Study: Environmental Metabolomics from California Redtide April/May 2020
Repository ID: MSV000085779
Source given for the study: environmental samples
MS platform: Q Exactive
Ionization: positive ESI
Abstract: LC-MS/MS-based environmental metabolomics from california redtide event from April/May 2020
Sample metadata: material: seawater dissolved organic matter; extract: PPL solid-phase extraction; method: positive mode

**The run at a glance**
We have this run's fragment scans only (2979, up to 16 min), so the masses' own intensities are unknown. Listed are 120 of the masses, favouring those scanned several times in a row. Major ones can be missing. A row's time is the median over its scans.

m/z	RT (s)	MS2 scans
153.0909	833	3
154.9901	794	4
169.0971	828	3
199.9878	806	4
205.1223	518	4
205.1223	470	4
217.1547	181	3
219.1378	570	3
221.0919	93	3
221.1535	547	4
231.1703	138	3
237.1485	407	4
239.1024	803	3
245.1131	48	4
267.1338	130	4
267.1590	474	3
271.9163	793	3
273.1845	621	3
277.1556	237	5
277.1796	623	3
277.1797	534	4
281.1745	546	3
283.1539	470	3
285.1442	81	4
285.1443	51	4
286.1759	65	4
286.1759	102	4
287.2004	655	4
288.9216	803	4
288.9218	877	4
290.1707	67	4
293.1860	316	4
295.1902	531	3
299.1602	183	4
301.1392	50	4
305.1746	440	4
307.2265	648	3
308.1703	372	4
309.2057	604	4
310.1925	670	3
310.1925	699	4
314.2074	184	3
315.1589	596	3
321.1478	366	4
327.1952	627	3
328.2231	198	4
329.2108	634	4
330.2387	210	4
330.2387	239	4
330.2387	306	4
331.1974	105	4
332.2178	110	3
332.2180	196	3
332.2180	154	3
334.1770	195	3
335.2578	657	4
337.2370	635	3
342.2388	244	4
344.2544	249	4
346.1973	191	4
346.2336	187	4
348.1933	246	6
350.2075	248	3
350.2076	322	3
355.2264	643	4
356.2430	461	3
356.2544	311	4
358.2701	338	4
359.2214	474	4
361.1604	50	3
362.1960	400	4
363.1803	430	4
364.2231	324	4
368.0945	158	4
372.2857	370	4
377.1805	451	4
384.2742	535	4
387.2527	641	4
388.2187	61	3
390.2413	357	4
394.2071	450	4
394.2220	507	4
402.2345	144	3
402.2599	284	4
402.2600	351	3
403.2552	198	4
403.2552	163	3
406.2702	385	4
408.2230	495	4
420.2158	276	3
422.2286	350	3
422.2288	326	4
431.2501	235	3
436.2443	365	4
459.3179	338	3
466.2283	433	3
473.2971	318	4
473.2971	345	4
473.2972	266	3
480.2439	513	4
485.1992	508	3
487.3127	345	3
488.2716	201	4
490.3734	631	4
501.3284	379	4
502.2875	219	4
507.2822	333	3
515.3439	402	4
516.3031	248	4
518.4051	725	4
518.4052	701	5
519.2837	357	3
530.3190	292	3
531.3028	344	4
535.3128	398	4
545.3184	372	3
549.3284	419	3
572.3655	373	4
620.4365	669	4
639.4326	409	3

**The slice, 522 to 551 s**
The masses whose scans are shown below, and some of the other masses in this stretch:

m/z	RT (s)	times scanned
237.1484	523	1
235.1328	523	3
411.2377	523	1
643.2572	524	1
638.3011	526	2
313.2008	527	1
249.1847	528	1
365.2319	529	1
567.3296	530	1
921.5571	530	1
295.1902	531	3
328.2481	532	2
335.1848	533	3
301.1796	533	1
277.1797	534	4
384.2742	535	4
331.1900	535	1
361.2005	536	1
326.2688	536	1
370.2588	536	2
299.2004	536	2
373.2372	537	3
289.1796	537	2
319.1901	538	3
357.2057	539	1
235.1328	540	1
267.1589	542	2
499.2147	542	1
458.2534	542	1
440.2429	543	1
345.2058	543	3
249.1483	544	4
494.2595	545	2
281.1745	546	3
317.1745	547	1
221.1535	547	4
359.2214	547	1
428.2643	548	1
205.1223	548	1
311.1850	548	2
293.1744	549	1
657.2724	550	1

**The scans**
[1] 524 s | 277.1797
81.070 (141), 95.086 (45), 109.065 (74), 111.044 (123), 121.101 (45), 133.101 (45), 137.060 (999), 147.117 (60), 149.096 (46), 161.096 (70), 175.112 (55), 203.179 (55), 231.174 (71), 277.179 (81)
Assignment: Ion formula C17H25O3+; adduct and structure open.
Peak formulas, by exact mass:
  277.179 precursor
  231.174 C16H23O+ (CH2O2 lost)
  203.179 C15H23+ (C2H2O3 lost)
  175.112 C12H15O+ (C5H10O2 lost)
  161.096 C11H13O+ (C6H12O2 lost)
  149.096 C10H13O+ (C7H12O2 lost)
  147.117 C11H15+ (C6H10O3 lost)
  137.060 C8H9O2+ (C9H16O lost)
  133.101 C10H13+ (C7H12O3 lost)
  121.101 C9H13+ (C8H12O3 lost)
  111.044 C6H7O2+ (C11H18O lost)
  109.065 C7H9O+ (C10H16O2 lost)
  95.086 C7H11+ (C10H14O3 lost)
  81.070 C6H9+ (C11H16O3 lost)

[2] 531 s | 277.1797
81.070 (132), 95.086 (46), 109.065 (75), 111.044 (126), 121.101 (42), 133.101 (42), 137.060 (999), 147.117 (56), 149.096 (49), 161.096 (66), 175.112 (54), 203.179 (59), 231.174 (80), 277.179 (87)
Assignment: Ion formula C17H25O3+; adduct and structure open.
Peak formulas, by exact mass:
  277.179 precursor
  231.174 C16H23O+ (CH2O2 lost)
  203.179 C15H23+ (C2H2O3 lost)
  175.112 C12H15O+ (C5H10O2 lost)
  161.096 C11H13O+ (C6H12O2 lost)
  149.096 C10H13O+ (C7H12O2 lost)
  147.117 C11H15+ (C6H10O3 lost)
  137.060 C8H9O2+ (C9H16O lost)
  133.101 C10H13+ (C7H12O3 lost)
  121.101 C9H13+ (C8H12O3 lost)
  111.044 C6H7O2+ (C11H18O lost)
  109.065 C7H9O+ (C10H16O2 lost)
  95.086 C7H11+ (C10H14O3 lost)
  81.070 C6H9+ (C11H16O3 lost)

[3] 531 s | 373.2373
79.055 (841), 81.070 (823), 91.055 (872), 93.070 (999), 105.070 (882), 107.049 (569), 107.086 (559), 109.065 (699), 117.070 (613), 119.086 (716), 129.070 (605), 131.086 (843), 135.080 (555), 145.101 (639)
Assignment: Ion C23H33O4+, likely [M+H]+ of C23H32O4; structure open.
Candidates for C23H32O4 [M+H]+, with the chance of each:
  Prorenoate, CC12CCC(=O)C=C1C1CC1C1C2CCC2(C)C1CCC2(O)CCC(=O)O: 0.16
  CCC=CCC(O)C=CC=CCC=CC=CC(C=O)CC=CCCOC=O: 0.06
  not listed: 0.78
Peak formulas, by exact mass:
  145.101 C11H13+
  135.080 C9H11O+
  131.086 C10H11+
  129.070 C10H9+
  119.086 C9H11+
  117.070 C9H9+
  109.065 C7H9O+
  107.086 C8H11+
  107.049 C7H7O+
  105.070 C8H9+
  93.070 C7H9+
  91.055 C7H7+
  81.070 C6H9+
  79.055 C6H7+

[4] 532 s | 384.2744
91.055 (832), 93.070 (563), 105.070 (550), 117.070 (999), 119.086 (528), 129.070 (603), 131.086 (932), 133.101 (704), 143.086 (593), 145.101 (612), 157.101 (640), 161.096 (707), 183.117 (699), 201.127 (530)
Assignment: Ion formula C21H38NO5+; adduct and structure open.
Peak formulas, by exact mass:
  201.127 C14H17O+
  183.117 C14H15+
  161.096 C11H13O+
  157.101 C12H13+
  145.101 C11H13+
  143.086 C11H11+
  133.101 C10H13+
  131.086 C10H11+
  129.070 C10H9+
  119.086 C9H11+
  117.070 C9H9+
  105.070 C8H9+
  93.070 C7H9+
  91.055 C7H7+

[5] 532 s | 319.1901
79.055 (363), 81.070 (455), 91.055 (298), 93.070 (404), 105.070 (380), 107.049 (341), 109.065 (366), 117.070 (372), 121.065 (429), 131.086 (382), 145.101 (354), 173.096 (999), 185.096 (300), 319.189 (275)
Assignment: Ion formula C19H27O4+; adduct and structure open.
Peak formulas, by exact mass:
  319.189 precursor
  185.096 C13H13O+ (C6H14O3 lost)
  173.096 C12H13O+ (C7H14O3 lost)
  145.101 C11H13+ (C8H14O4 lost)
  131.086 C10H11+ (C9H16O4 lost)
  121.065 C8H9O+ (C11H18O3 lost)
  117.070 C9H9+
  109.065 C7H9O+
  107.049 C7H7O+
  105.070 C8H9+
  93.070 C7H9+
  91.055 C7H7+
  81.070 C6H9+
  79.055 C6H7+

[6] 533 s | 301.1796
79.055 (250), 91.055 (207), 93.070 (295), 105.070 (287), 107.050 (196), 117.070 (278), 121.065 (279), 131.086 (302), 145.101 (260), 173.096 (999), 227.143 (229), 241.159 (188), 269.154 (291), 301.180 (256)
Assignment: Ion formula C19H25O3+; adduct and structure open.
Peak formulas, by exact mass:
  301.180 precursor
  269.154 C18H21O2+ (CH4O lost)
  241.159 C17H21O+ (C2H4O2 lost)
  227.143 C16H19O+ (C3H6O2 lost)
  173.096 C12H13O+ (C7H12O2 lost)
  145.101 C11H13+ (C8H12O3 lost)
  131.086 C10H11+ (C9H14O3 lost)
  121.065 C8H9O+ (C11H16O2 lost)
  117.070 C9H9+ (C10H16O3 lost)
  107.050 C7H7O+ (C12H18O2 lost)
  105.070 C8H9+ (C11H16O3 lost)
  93.070 C7H9+
  91.055 C7H7+
  79.055 C6H7+

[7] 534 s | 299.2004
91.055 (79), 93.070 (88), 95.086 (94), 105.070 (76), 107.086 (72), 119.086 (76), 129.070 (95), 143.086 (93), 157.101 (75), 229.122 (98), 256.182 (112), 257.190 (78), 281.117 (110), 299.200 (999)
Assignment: Ion formula C20H27O2+; adduct and structure open.
Peak formulas, by exact mass:
  299.200 precursor
  257.190 C18H25O+ (C2H2O lost)
  256.182 C18H24O+•
  229.122 C15H17O2+ (C5H10 lost)
  157.101 C12H13+ (C8H14O2 lost)
  143.086 C11H11+ (C9H16O2 lost)
  129.070 C10H9+ (C10H18O2 lost)
  119.086 C9H11+ (C11H16O2 lost)
  107.086 C8H11+ (C12H16O2 lost)
  105.070 C8H9+ (C12H18O2 lost)
  95.086 C7H11+
  93.070 C7H9+
  91.055 C7H7+

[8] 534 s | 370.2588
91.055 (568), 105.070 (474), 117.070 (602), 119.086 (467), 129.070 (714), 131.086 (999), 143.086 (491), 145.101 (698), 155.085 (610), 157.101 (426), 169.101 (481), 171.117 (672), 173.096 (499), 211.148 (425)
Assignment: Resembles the [M+NH4]+ spectrum of 2(3H)-Furanone, 5-[4-[1-(acetyloxy)-4-oxo-5-[(2Z)-2-penten-1-yl]-2-cyclopenten-1-yl]butyl]dihydro- (CCC=CCC1C(=O)C=CC1(CCCCC1CCC(=O)O1)OC(C)=O, m/z 366.2275); the precursor differs by +H4. Likely C20H32O5, observed as [M+NH4]+. The link is tentative.
Peak formulas, by exact mass:
  173.096 C12H13O+
  169.101 C13H13+
  157.101 C12H13+
  155.085 C12H11+
  145.101 C11H13+
  143.086 C11H11+
  131.086 C10H11+
  129.070 C10H9+
  119.086 C9H11+
  117.070 C9H9+
  105.070 C8H9+
  91.055 C7H7+

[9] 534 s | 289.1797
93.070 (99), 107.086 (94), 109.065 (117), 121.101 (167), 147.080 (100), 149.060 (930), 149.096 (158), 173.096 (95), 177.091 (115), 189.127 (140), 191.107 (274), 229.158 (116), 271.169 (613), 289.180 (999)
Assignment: Ion formula C18H25O3+; adduct and structure open.
Peak formulas, by exact mass:
  289.180 precursor
  271.169 C18H23O2+ (H2O lost)
  229.158 C16H21O+ (C2H4O2 lost)
  191.107 C12H15O2+ (C6H10O lost)
  189.127 C13H17O+ (C5H8O2 lost)
  177.091 C11H13O2+ (C7H12O lost)
  173.096 C12H13O+ (C6H12O2 lost)
  149.096 C10H13O+ (C8H12O2 lost)
  149.060 C9H9O2+ (C9H16O lost)
  147.080 C10H11O+ (C8H14O2 lost)
  121.101 C9H13+ (C9H12O3 lost)
  109.065 C7H9O+ (C11H16O2 lost)
  107.086 C8H11+ (C10H14O3 lost)
  93.070 C7H9+ (C11H16O3 lost)

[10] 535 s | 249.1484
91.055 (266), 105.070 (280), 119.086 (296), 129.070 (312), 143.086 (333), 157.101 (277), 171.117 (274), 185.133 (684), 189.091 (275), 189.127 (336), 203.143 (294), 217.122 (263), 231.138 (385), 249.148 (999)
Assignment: Ion formula C15H21O3+; adduct and structure open.
Peak formulas, by exact mass:
  249.148 precursor
  231.138 C15H19O2+ (H2O lost)
  217.122 C14H17O2+ (CH4O lost)
  203.143 C14H19O+ (CH2O2 lost)
  189.127 C13H17O+ (C2H4O2 lost)
  189.091 C12H13O2+ (C3H8O lost)
  185.133 C14H17+ (CH2O2 + H2O lost)
  171.117 C13H15+ (C2H6O3 lost)
  157.101 C12H13+ (C3H8O3 lost)
  143.086 C11H11+ (C4H10O3 lost)
  129.070 C10H9+ (C5H12O3 lost)
  119.086 C9H11+ (C6H10O3 lost)
  105.070 C8H9+ (C7H12O3 lost)
  91.055 C7H7+ (C8H14O3 lost)

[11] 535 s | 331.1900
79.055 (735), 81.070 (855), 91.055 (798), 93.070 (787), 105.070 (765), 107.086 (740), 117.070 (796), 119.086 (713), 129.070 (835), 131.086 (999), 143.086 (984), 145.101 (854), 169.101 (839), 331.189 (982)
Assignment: Level 3: related to the [M+H]+ ion of 9-hydroxy-1,4a-dimethyl-7-propan-2-yl-2,3,4,9,10,10a-hexahydrophenanthrene-1-carboxylic acid, CC(C)c1ccc2c(c1)C(O)CC1C(C)(C(=O)O)CCCC21C, with +O -H2 (+13.9793 Da). Likely C20H26O4, observed as [M+H]+. Treat the relationship as a lead only.
Peak formulas, by exact mass:
  331.189 precursor
  169.101 C13H13+ (C7H14O4 lost)
  145.101 C11H13+ (C9H14O4 lost)
  143.086 C11H11+ (C9H16O4 lost)
  131.086 C10H11+
  129.070 C10H9+
  119.086 C9H11+
  117.070 C9H9+
  107.086 C8H11+
  105.070 C8H9+
  93.070 C7H9+
  91.055 C7H7+
  81.070 C6H9+
  79.055 C6H7+

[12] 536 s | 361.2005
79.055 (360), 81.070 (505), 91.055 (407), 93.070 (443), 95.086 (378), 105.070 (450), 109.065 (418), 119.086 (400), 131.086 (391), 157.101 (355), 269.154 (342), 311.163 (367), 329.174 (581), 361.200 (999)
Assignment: Ion formula C21H29O5+; adduct and structure open.
Peak formulas, by exact mass:
  361.200 precursor
  329.174 C20H25O4+ (CH4O lost)
  269.154 C18H21O2+ (C3H8O3 lost)
  157.101 C12H13+
  131.086 C10H11+
  119.086 C9H11+
  109.065 C7H9O+
  105.070 C8H9+
  95.086 C7H11+
  93.070 C7H9+
  91.055 C7H7+
  81.070 C6H9+
  79.055 C6H7+

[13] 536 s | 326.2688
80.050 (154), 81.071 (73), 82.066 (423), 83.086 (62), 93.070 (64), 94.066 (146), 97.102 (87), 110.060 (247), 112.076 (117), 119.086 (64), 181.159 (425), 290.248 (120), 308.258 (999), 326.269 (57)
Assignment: Ion formula C19H36NO3+; adduct and structure open.
Peak formulas, by exact mass:
  326.269 precursor
  308.258 C19H34NO2+ (H2O lost)
  290.248 C19H32NO+ (2 H2O lost)
  181.159 C12H21O+ (C7H15NO2 lost)
  119.086 C9H11+
  112.076 C6H10NO+
  110.060 C6H8NO+
  97.102 C7H13+
  94.066 C6H8N+
  93.070 C7H9+
  83.086 C6H11+
  82.066 C5H8N+
  81.071 C6H9+
  80.050 C5H6N+

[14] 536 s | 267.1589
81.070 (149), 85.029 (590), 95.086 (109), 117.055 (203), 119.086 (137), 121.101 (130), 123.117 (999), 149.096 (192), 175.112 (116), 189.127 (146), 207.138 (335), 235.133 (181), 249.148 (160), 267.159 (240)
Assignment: Ion formula C15H23O4+; adduct and structure open.
Peak formulas, by exact mass:
  267.159 precursor
  249.148 C15H21O3+ (H2O lost)
  235.133 C14H19O3+ (CH4O lost)
  207.138 C13H19O2+ (C2H4O2 lost)
  189.127 C13H17O+ (C2H6O3 lost)
  175.112 C12H15O+ (C3H8O3 lost)
  149.096 C10H13O+ (C5H10O3 lost)
  123.117 C9H15+ (C6H8O4 lost)
  121.101 C9H13+ (C6H10O4 lost)
  119.086 C9H11+ (C6H12O4 lost)
  117.055 C5H9O3+ (C10H14O lost)
  95.086 C7H11+ (C8H12O4 lost)
  85.029 C4H5O2+ (C11H18O2 lost)
  81.070 C6H9+ (C9H14O4 lost)

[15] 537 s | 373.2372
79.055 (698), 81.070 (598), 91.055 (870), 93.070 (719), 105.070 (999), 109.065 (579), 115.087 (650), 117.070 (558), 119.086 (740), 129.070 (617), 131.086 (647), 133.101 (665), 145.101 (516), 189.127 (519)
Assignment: Ion C23H33O4+, likely [M+H]+ of C23H32O4; structure open.
Candidates for C23H32O4 [M+H]+, with the chance of each:
  Prorenoate, CC12CCC(=O)C=C1C1CC1C1C2CCC2(C)C1CCC2(O)CCC(=O)O: 0.16
  CCC=CCC(O)C=CC=CCC=CC=CC(C=O)CC=CCCOC=O: 0.06
  not listed: 0.78
Peak formulas, by exact mass:
  189.127 C13H17O+ (C10H16O3 lost)
  145.101 C11H13+
  133.101 C10H13+
  131.086 C10H11+
  129.070 C10H9+
  119.086 C9H11+
  117.070 C9H9+
  109.065 C7H9O+
  105.070 C8H9+
  93.070 C7H9+
  91.055 C7H7+
  81.070 C6H9+
  79.055 C6H7+

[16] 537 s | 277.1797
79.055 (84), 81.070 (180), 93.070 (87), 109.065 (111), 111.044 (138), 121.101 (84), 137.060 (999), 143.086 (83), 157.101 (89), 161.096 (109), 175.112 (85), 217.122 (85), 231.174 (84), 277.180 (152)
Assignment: Ion formula C17H25O3+; adduct and structure open.
Peak formulas, by exact mass:
  277.180 precursor
  231.174 C16H23O+ (CH2O2 lost)
  217.122 C14H17O2+ (C3H8O lost)
  175.112 C12H15O+ (C5H10O2 lost)
  161.096 C11H13O+ (C6H12O2 lost)
  157.101 C12H13+ (C5H12O3 lost)
  143.086 C11H11+ (C6H14O3 lost)
  137.060 C8H9O2+ (C9H16O lost)
  121.101 C9H13+ (C8H12O3 lost)
  111.044 C6H7O2+ (C11H18O lost)
  109.065 C7H9O+ (C10H16O2 lost)
  93.070 C7H9+ (C10H16O3 lost)
  81.070 C6H9+ (C11H16O3 lost)
  79.055 C6H7+ (C11H18O3 lost)

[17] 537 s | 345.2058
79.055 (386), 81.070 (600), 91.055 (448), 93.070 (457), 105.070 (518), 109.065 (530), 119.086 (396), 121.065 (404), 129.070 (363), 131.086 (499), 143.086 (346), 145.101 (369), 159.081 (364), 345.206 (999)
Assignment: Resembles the [M+H]+ spectrum of Gestoden (C#CC1(O)C=CC2C3CC=C4CC(=O)CCC4C3CCC21CC, m/z 311.2006); the precursor differs by +H2O2. Ion C21H29O4+, neutral C21H28O4. The link is tentative.
Peak formulas, by exact mass:
  345.206 precursor
  159.081 C11H11O+ (C10H18O3 lost)
  145.101 C11H13+
  143.086 C11H11+
  131.086 C10H11+
  129.070 C10H9+
  121.065 C8H9O+
  119.086 C9H11+
  109.065 C7H9O+
  105.070 C8H9+
  93.070 C7H9+
  91.055 C7H7+
  81.070 C6H9+
  79.055 C6H7+

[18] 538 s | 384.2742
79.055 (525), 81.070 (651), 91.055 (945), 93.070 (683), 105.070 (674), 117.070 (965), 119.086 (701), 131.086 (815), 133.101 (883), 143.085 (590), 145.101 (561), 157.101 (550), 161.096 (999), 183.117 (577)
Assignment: Ion formula C21H38NO5+; adduct and structure open.
Peak formulas, by exact mass:
  183.117 C14H15+
  161.096 C11H13O+
  157.101 C12H13+
  145.101 C11H13+
  143.085 C11H11+
  133.101 C10H13+
  131.086 C10H11+
  119.086 C9H11+
  117.070 C9H9+
  105.070 C8H9+
  93.070 C7H9+
  91.055 C7H7+
  81.070 C6H9+
  79.055 C6H7+

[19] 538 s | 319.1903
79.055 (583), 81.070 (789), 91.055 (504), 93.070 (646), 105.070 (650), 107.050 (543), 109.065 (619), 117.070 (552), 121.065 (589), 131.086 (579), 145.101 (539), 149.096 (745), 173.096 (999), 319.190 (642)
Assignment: Ion formula C19H27O4+; adduct and structure open.
Peak formulas, by exact mass:
  319.190 precursor
  173.096 C12H13O+ (C7H14O3 lost)
  149.096 C10H13O+ (C9H14O3 lost)
  145.101 C11H13+ (C8H14O4 lost)
  131.086 C10H11+ (C9H16O4 lost)
  121.065 C8H9O+ (C11H18O3 lost)
  117.070 C9H9+
  109.065 C7H9O+
  107.050 C7H7O+
  105.070 C8H9+
  93.070 C7H9+
  91.055 C7H7+
  81.070 C6H9+
  79.055 C6H7+

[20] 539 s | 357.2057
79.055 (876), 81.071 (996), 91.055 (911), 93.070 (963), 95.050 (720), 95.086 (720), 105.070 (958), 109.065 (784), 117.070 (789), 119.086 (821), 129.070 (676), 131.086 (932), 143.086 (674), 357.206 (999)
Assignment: Ion formula C22H29O4+; adduct and structure open.
Peak formulas, by exact mass:
  357.206 precursor
  143.086 C11H11+
  131.086 C10H11+
  129.070 C10H9+
  119.086 C9H11+
  117.070 C9H9+
  109.065 C7H9O+
  105.070 C8H9+
  95.086 C7H11+
  95.050 C6H7O+
  93.070 C7H9+
  91.055 C7H7+
  81.071 C6H9+
  79.055 C6H7+

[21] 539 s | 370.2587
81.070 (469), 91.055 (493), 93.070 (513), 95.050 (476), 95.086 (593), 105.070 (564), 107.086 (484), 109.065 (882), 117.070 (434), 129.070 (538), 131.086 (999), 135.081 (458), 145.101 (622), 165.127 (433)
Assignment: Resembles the [M+NH4]+ spectrum of 7-hydroxy-1,4a-dimethyl-9-oxo-7-propan-2-yl-2,3,4,4b,5,6,10,10a-octahydrophenanthrene-1-carboxylic acid (CC(C)C1(O)C=C2C(=O)CC3C(C)(C(=O)O)CCCC3(C)C2CC1, m/z 352.2482); the precursor differs by +H2O. Ion formula C20H36NO5+. The link is tentative.
Peak formulas, by exact mass:
  165.127 C11H17O+
  145.101 C11H13+
  135.081 C9H11O+
  131.086 C10H11+
  129.070 C10H9+
  117.070 C9H9+
  109.065 C7H9O+
  107.086 C8H11+
  105.070 C8H9+
  95.086 C7H11+
  95.050 C6H7O+
  93.070 C7H9+
  91.055 C7H7+
  81.070 C6H9+

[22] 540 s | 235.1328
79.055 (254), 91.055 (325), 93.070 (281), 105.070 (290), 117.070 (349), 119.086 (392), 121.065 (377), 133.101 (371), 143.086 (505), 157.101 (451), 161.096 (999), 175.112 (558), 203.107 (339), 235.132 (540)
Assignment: Ion formula C14H19O3+; adduct and structure open.
Peak formulas, by exact mass:
  235.132 precursor
  203.107 C13H15O2+ (CH4O lost)
  175.112 C12H15O+ (C2H4O2 lost)
  161.096 C11H13O+ (C3H6O2 lost)
  157.101 C12H13+ (C2H6O3 lost)
  143.086 C11H11+ (C3H8O3 lost)
  133.101 C10H13+ (C4H6O3 lost)
  121.065 C8H9O+ (C6H10O2 lost)
  119.086 C9H11+ (C5H8O3 lost)
  117.070 C9H9+ (C5H10O3 lost)
  105.070 C8H9+ (C6H10O3 lost)
  93.070 C7H9+ (C7H10O3 lost)
  91.055 C7H7+ (C7H12O3 lost)
  79.055 C6H7+ (C8H12O3 lost)

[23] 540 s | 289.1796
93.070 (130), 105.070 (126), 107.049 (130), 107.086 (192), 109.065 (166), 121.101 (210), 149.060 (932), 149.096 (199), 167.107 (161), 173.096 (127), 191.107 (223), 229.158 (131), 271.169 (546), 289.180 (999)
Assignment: Ion formula C18H25O3+; adduct and structure open.
Peak formulas, by exact mass:
  289.180 precursor
  271.169 C18H23O2+ (H2O lost)
  229.158 C16H21O+ (C2H4O2 lost)
  191.107 C12H15O2+ (C6H10O lost)
  173.096 C12H13O+ (C6H12O2 lost)
  167.107 C10H15O2+ (C8H10O lost)
  149.096 C10H13O+ (C8H12O2 lost)
  149.060 C9H9O2+ (C9H16O lost)
  121.101 C9H13+ (C9H12O3 lost)
  109.065 C7H9O+ (C11H16O2 lost)
  107.086 C8H11+ (C10H14O3 lost)
  107.049 C7H7O+ (C11H18O2 lost)
  105.070 C8H9+ (C10H16O3 lost)
  93.070 C7H9+ (C11H16O3 lost)

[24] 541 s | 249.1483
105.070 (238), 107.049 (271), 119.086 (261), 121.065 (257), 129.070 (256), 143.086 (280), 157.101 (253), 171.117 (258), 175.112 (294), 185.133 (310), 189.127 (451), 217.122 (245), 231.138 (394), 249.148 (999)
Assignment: Ion formula C15H21O3+; adduct and structure open.
Peak formulas, by exact mass:
  249.148 precursor
  231.138 C15H19O2+ (H2O lost)
  217.122 C14H17O2+ (CH4O lost)
  189.127 C13H17O+ (C2H4O2 lost)
  185.133 C14H17+ (CH2O2 + H2O lost)
  175.112 C12H15O+ (C3H6O2 lost)
  171.117 C13H15+ (C2H6O3 lost)
  157.101 C12H13+ (C3H8O3 lost)
  143.086 C11H11+ (C4H10O3 lost)
  129.070 C10H9+ (C5H12O3 lost)
  121.065 C8H9O+ (C7H12O2 lost)
  119.086 C9H11+ (C6H10O3 lost)
  107.049 C7H7O+ (C8H14O2 lost)
  105.070 C8H9+ (C7H12O3 lost)

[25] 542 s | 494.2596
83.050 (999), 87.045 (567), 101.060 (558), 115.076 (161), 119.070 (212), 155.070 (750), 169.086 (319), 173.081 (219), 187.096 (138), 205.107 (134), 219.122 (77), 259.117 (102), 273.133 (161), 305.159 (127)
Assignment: Ion C22H40NO11+, likely [M+NH4]+ of C22H36O11; structure open. Class: Carboxylic acids and derivatives.
Peak formulas, by exact mass:
  305.159 C14H25O7+ (C8H15NO4 lost)
  273.133 C13H21O6+
  259.117 C12H19O6+
  219.122 C10H19O5+
  205.107 C9H17O5+
  187.096 C9H15O4+
  173.081 C8H13O4+
  169.086 C9H13O3+
  155.070 C8H11O3+
  119.070 C5H11O3+
  115.076 C6H11O2+
  101.060 C5H9O2+
  87.045 C4H7O2+
  83.050 C5H7O+

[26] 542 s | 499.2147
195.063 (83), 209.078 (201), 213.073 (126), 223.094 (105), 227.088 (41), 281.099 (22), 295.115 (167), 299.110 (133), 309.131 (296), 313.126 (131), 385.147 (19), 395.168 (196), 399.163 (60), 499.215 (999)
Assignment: Comes out with scan 25, and together they fit one molecule, C22H36O11, as [M+NH4]+ there and [M+Na]+ here. The ion is then C22H36NaO11+.
Peak formulas, by exact mass:
  499.215 precursor
  399.163 C17H28NaO9+ (C5H8O2 lost)
  395.168 C18H28NaO8+ (C4H8O3 lost)
  385.147 C16H26NaO9+ (C6H10O2 lost)
  313.126 C13H22NaO7+ (C9H14O4 lost)
  309.131 C14H22NaO6+ (C8H14O5 lost)
  299.110 C12H20NaO7+
  295.115 C13H20NaO6+
  281.099 C12H18NaO6+
  223.094 C10H16NaO4+
  213.073 C8H14NaO5+
  209.078 C9H14NaO4+
  195.063 C8H12NaO4+

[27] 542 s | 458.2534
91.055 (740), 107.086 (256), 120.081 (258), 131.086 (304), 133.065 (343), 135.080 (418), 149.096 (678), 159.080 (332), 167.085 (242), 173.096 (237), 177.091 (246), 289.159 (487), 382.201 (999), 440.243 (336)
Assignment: Ion formula C26H36NO6+; adduct and structure open.
Peak formulas, by exact mass:
  440.243 C26H34NO5+ (H2O lost)
  382.201 C23H28NO4+ (C3H8O2 lost)
  177.091 C11H13O2+
  173.096 C12H13O+
  167.085 C13H11+
  159.080 C11H11O+
  149.096 C10H13O+
  135.080 C9H11O+
  133.065 C9H9O+
  131.086 C10H11+
  120.081 C8H10N+
  107.086 C8H11+
  91.055 C7H7+

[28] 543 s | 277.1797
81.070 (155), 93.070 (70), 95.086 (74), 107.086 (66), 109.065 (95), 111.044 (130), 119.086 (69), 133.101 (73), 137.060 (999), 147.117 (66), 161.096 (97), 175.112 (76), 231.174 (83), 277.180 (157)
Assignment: Ion formula C17H25O3+; adduct and structure open.
Peak formulas, by exact mass:
  277.180 precursor
  231.174 C16H23O+ (CH2O2 lost)
  175.112 C12H15O+ (C5H10O2 lost)
  161.096 C11H13O+ (C6H12O2 lost)
  147.117 C11H15+ (C6H10O3 lost)
  137.060 C8H9O2+ (C9H16O lost)
  133.101 C10H13+ (C7H12O3 lost)
  119.086 C9H11+ (C8H14O3 lost)
  111.044 C6H7O2+ (C11H18O lost)
  109.065 C7H9O+ (C10H16O2 lost)
  107.086 C8H11+ (C9H14O3 lost)
  95.086 C7H11+ (C10H14O3 lost)
  93.070 C7H9+ (C10H16O3 lost)
  81.070 C6H9+ (C11H16O3 lost)

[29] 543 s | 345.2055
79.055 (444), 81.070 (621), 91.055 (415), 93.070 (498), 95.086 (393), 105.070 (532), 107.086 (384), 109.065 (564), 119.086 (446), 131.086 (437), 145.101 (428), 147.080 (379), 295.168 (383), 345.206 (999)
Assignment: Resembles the [M+H]+ spectrum of 9-hydroxy-1,4a-dimethyl-7-propan-2-yl-2,3,4,9,10,10a-hexahydrophenanthrene-1-carboxylic acid (CC(C)c1ccc2c(c1)C(O)CC1C(C)(C(=O)O)CCCC21C, m/z 317.2111); the precursor differs by +CO. That gives C21H28O4 ([M+H]+). The link is tentative.
Peak formulas, by exact mass:
  345.206 precursor
  147.080 C10H11O+ (C11H18O3 lost)
  145.101 C11H13+
  131.086 C10H11+
  119.086 C9H11+
  109.065 C7H9O+
  107.086 C8H11+
  105.070 C8H9+
  95.086 C7H11+
  93.070 C7H9+
  91.055 C7H7+
  81.070 C6H9+
  79.055 C6H7+

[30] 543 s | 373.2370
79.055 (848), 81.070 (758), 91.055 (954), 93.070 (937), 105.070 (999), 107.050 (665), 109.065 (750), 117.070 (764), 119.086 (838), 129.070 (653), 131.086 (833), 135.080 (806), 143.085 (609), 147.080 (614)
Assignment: C23H32O4, [M+H]+: Prorenoate or an isomer (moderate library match). CC12CCC(=O)C=C1C1CC1C1C2CCC2(C)C1CCC2(O)CCC(=O)O.
Peak formulas, by exact mass:
  143.085 C11H11+
  135.080 C9H11O+
  131.086 C10H11+
  129.070 C10H9+
  119.086 C9H11+
  117.070 C9H9+
  109.065 C7H9O+
  105.070 C8H9+
  93.070 C7H9+
  91.055 C7H7+
  81.070 C6H9+
  79.055 C6H7+

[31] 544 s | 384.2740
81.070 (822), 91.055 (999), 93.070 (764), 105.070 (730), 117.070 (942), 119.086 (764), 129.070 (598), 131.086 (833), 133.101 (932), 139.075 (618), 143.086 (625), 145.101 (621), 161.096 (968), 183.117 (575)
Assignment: Ion formula C21H38NO5+; adduct and structure open.
Peak formulas, by exact mass:
  183.117 C14H15+
  161.096 C11H13O+
  145.101 C11H13+
  143.086 C11H11+
  139.075 C8H11O2+
  133.101 C10H13+
  131.086 C10H11+
  129.070 C10H9+
  119.086 C9H11+
  117.070 C9H9+
  105.070 C8H9+
  93.070 C7H9+
  91.055 C7H7+
  81.070 C6H9+

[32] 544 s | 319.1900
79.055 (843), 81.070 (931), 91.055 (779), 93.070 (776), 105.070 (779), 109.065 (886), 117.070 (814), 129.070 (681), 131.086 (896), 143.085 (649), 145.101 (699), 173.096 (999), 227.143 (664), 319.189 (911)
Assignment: Tentatively the lipid FA 18:6;O2 methyl ester (C19H26O4, [M+H]+).
Peak formulas, by exact mass:
  319.189 precursor
  227.143 C16H19O+ (C3H8O3 lost)
  173.096 C12H13O+ (C7H14O3 lost)
  145.101 C11H13+ (C8H14O4 lost)
  143.085 C11H11+ (C8H16O4 lost)
  131.086 C10H11+ (C9H16O4 lost)
  129.070 C10H9+ (C9H18O4 lost)
  117.070 C9H9+
  109.065 C7H9O+
  105.070 C8H9+
  93.070 C7H9+
  91.055 C7H7+
  81.070 C6H9+
  79.055 C6H7+

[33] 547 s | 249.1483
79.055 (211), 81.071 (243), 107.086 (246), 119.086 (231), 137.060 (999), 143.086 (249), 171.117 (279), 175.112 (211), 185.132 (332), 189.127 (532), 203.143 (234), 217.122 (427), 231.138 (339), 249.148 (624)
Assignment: Ion formula C15H21O3+; adduct and structure open.
Peak formulas, by exact mass:
  249.148 precursor
  231.138 C15H19O2+ (H2O lost)
  217.122 C14H17O2+ (CH4O lost)
  203.143 C14H19O+ (CH2O2 lost)
  189.127 C13H17O+ (C2H4O2 lost)
  185.132 C14H17+ (CH2O2 + H2O lost)
  175.112 C12H15O+ (C3H6O2 lost)
  171.117 C13H15+ (C2H6O3 lost)
  143.086 C11H11+ (C4H10O3 lost)
  137.060 C8H9O2+ (C7H12O lost)
  119.086 C9H11+ (C6H10O3 lost)
  107.086 C8H11+ (C7H10O3 lost)
  81.071 C6H9+ (C9H12O3 lost)
  79.055 C6H7+ (C9H14O3 lost)

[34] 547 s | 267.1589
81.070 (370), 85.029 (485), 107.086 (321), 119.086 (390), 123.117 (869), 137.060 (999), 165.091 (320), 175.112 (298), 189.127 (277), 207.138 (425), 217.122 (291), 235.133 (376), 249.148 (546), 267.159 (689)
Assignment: Ion formula C15H23O4+; adduct and structure open.
Peak formulas, by exact mass:
  267.159 precursor
  249.148 C15H21O3+ (H2O lost)
  235.133 C14H19O3+ (CH4O lost)
  217.122 C14H17O2+
  207.138 C13H19O2+ (C2H4O2 lost)
  189.127 C13H17O+ (C2H6O3 lost)
  175.112 C12H15O+ (C3H8O3 lost)
  165.091 C10H13O2+ (C5H10O2 lost)
  137.060 C8H9O2+ (C7H14O2 lost)
  123.117 C9H15+ (C6H8O4 lost)
  119.086 C9H11+ (C6H12O4 lost)
  107.086 C8H11+ (C7H12O4 lost)
  85.029 C4H5O2+ (C11H18O2 lost)
  81.070 C6H9+ (C9H14O4 lost)

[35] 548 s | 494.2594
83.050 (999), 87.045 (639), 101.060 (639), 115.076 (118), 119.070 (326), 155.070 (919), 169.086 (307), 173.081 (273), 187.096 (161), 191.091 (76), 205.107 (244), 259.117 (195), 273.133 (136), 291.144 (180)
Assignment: Ion C22H40NO11+, likely [M+NH4]+ of C22H36O11; structure open.
Peak formulas, by exact mass:
  291.144 C13H23O7+
  273.133 C13H21O6+
  259.117 C12H19O6+
  205.107 C9H17O5+
  191.091 C8H15O5+
  187.096 C9H15O4+
  173.081 C8H13O4+
  169.086 C9H13O3+
  155.070 C8H11O3+
  119.070 C5H11O3+
  115.076 C6H11O2+
  101.060 C5H9O2+
  87.045 C4H7O2+
  83.050 C5H7O+

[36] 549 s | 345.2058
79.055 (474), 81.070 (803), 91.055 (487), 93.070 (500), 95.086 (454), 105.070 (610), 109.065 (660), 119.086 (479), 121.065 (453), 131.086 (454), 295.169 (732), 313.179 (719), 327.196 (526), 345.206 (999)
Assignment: Ion formula C21H29O4+; adduct and structure open.
Peak formulas, by exact mass:
  345.206 precursor
  327.196 C21H27O3+ (H2O lost)
  295.169 C20H23O2+
  131.086 C10H11+
  121.065 C8H9O+
  119.086 C9H11+
  109.065 C7H9O+
  105.070 C8H9+
  95.086 C7H11+
  93.070 C7H9+
  91.055 C7H7+
  81.070 C6H9+
  79.055 C6H7+

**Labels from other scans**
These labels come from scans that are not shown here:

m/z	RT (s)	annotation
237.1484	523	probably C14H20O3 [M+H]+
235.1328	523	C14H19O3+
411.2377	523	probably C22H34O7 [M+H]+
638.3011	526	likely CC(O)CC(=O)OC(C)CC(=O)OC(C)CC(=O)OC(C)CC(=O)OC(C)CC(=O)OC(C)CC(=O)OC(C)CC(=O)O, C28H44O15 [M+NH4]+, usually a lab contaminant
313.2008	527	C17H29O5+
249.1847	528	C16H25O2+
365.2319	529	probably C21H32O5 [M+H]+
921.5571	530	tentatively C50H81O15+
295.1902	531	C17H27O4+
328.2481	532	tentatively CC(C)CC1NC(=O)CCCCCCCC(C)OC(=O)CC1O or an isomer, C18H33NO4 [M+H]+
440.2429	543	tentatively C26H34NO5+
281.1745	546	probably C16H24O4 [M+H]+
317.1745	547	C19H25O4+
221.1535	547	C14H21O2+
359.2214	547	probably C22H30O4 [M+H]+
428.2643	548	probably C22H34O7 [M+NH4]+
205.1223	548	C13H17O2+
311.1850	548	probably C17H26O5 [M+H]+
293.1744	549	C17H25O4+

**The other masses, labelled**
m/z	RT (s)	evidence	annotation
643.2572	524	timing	probably [M+Na]+ of the molecule that gives 638.3011 (C28H44O15), usually a lab contaminant
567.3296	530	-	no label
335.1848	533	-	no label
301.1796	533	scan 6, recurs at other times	C19H25O3+ (perhaps background, or a peak's tail)
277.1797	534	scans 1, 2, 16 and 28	C17H25O3+
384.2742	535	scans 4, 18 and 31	C21H38NO5+
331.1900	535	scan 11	probably C20H26O4 [M+H]+
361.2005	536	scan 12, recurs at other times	C21H29O5+ (perhaps background, or a peak's tail)
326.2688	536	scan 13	C19H36NO3+
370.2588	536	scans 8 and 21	probably C20H32O5 [M+NH4]+
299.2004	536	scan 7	C20H27O2+
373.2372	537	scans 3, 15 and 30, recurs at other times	tentatively Prorenoate or an isomer, C23H32O4 [M+H]+ (perhaps background, or a peak's tail)
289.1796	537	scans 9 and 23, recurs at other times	C18H25O3+ (perhaps background, or a peak's tail)
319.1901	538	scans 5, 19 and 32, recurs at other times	tentatively FA 18:6;O2 methyl ester, C19H26O4 [M+H]+ (perhaps background, or a peak's tail)
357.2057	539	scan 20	C22H29O4+
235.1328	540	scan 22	C14H19O3+
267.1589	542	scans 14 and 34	C15H23O4+
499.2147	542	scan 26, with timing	probably [M+Na]+ of the molecule that gives 494.2595 (C22H36O11)
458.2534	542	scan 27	C26H36NO6+
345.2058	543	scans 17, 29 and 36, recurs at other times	probably C21H28O4 [M+H]+ (perhaps background, or a peak's tail)
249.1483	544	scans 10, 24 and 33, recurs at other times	C15H21O3+ (perhaps background, or a peak's tail)
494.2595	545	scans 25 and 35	probably C22H36O11 [M+NH4]+
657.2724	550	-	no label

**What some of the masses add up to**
- At 526 s, 2 masses probably come from one molecule, likely CC(O)CC(=O)OC(C)CC(=O)OC(C)CC(=O)OC(C)CC(=O)OC(C)CC(=O)OC(C)CC(=O)OC(C)CC(=O)O (C28H44O15), usually a lab contaminant: 638.3011 [M+NH4]+ and 643.2572 [M+Na]+.
- At 545 s, 2 masses probably come from one molecule, C22H36O11: 494.2595 [M+NH4]+ and 499.2147 [M+Na]+.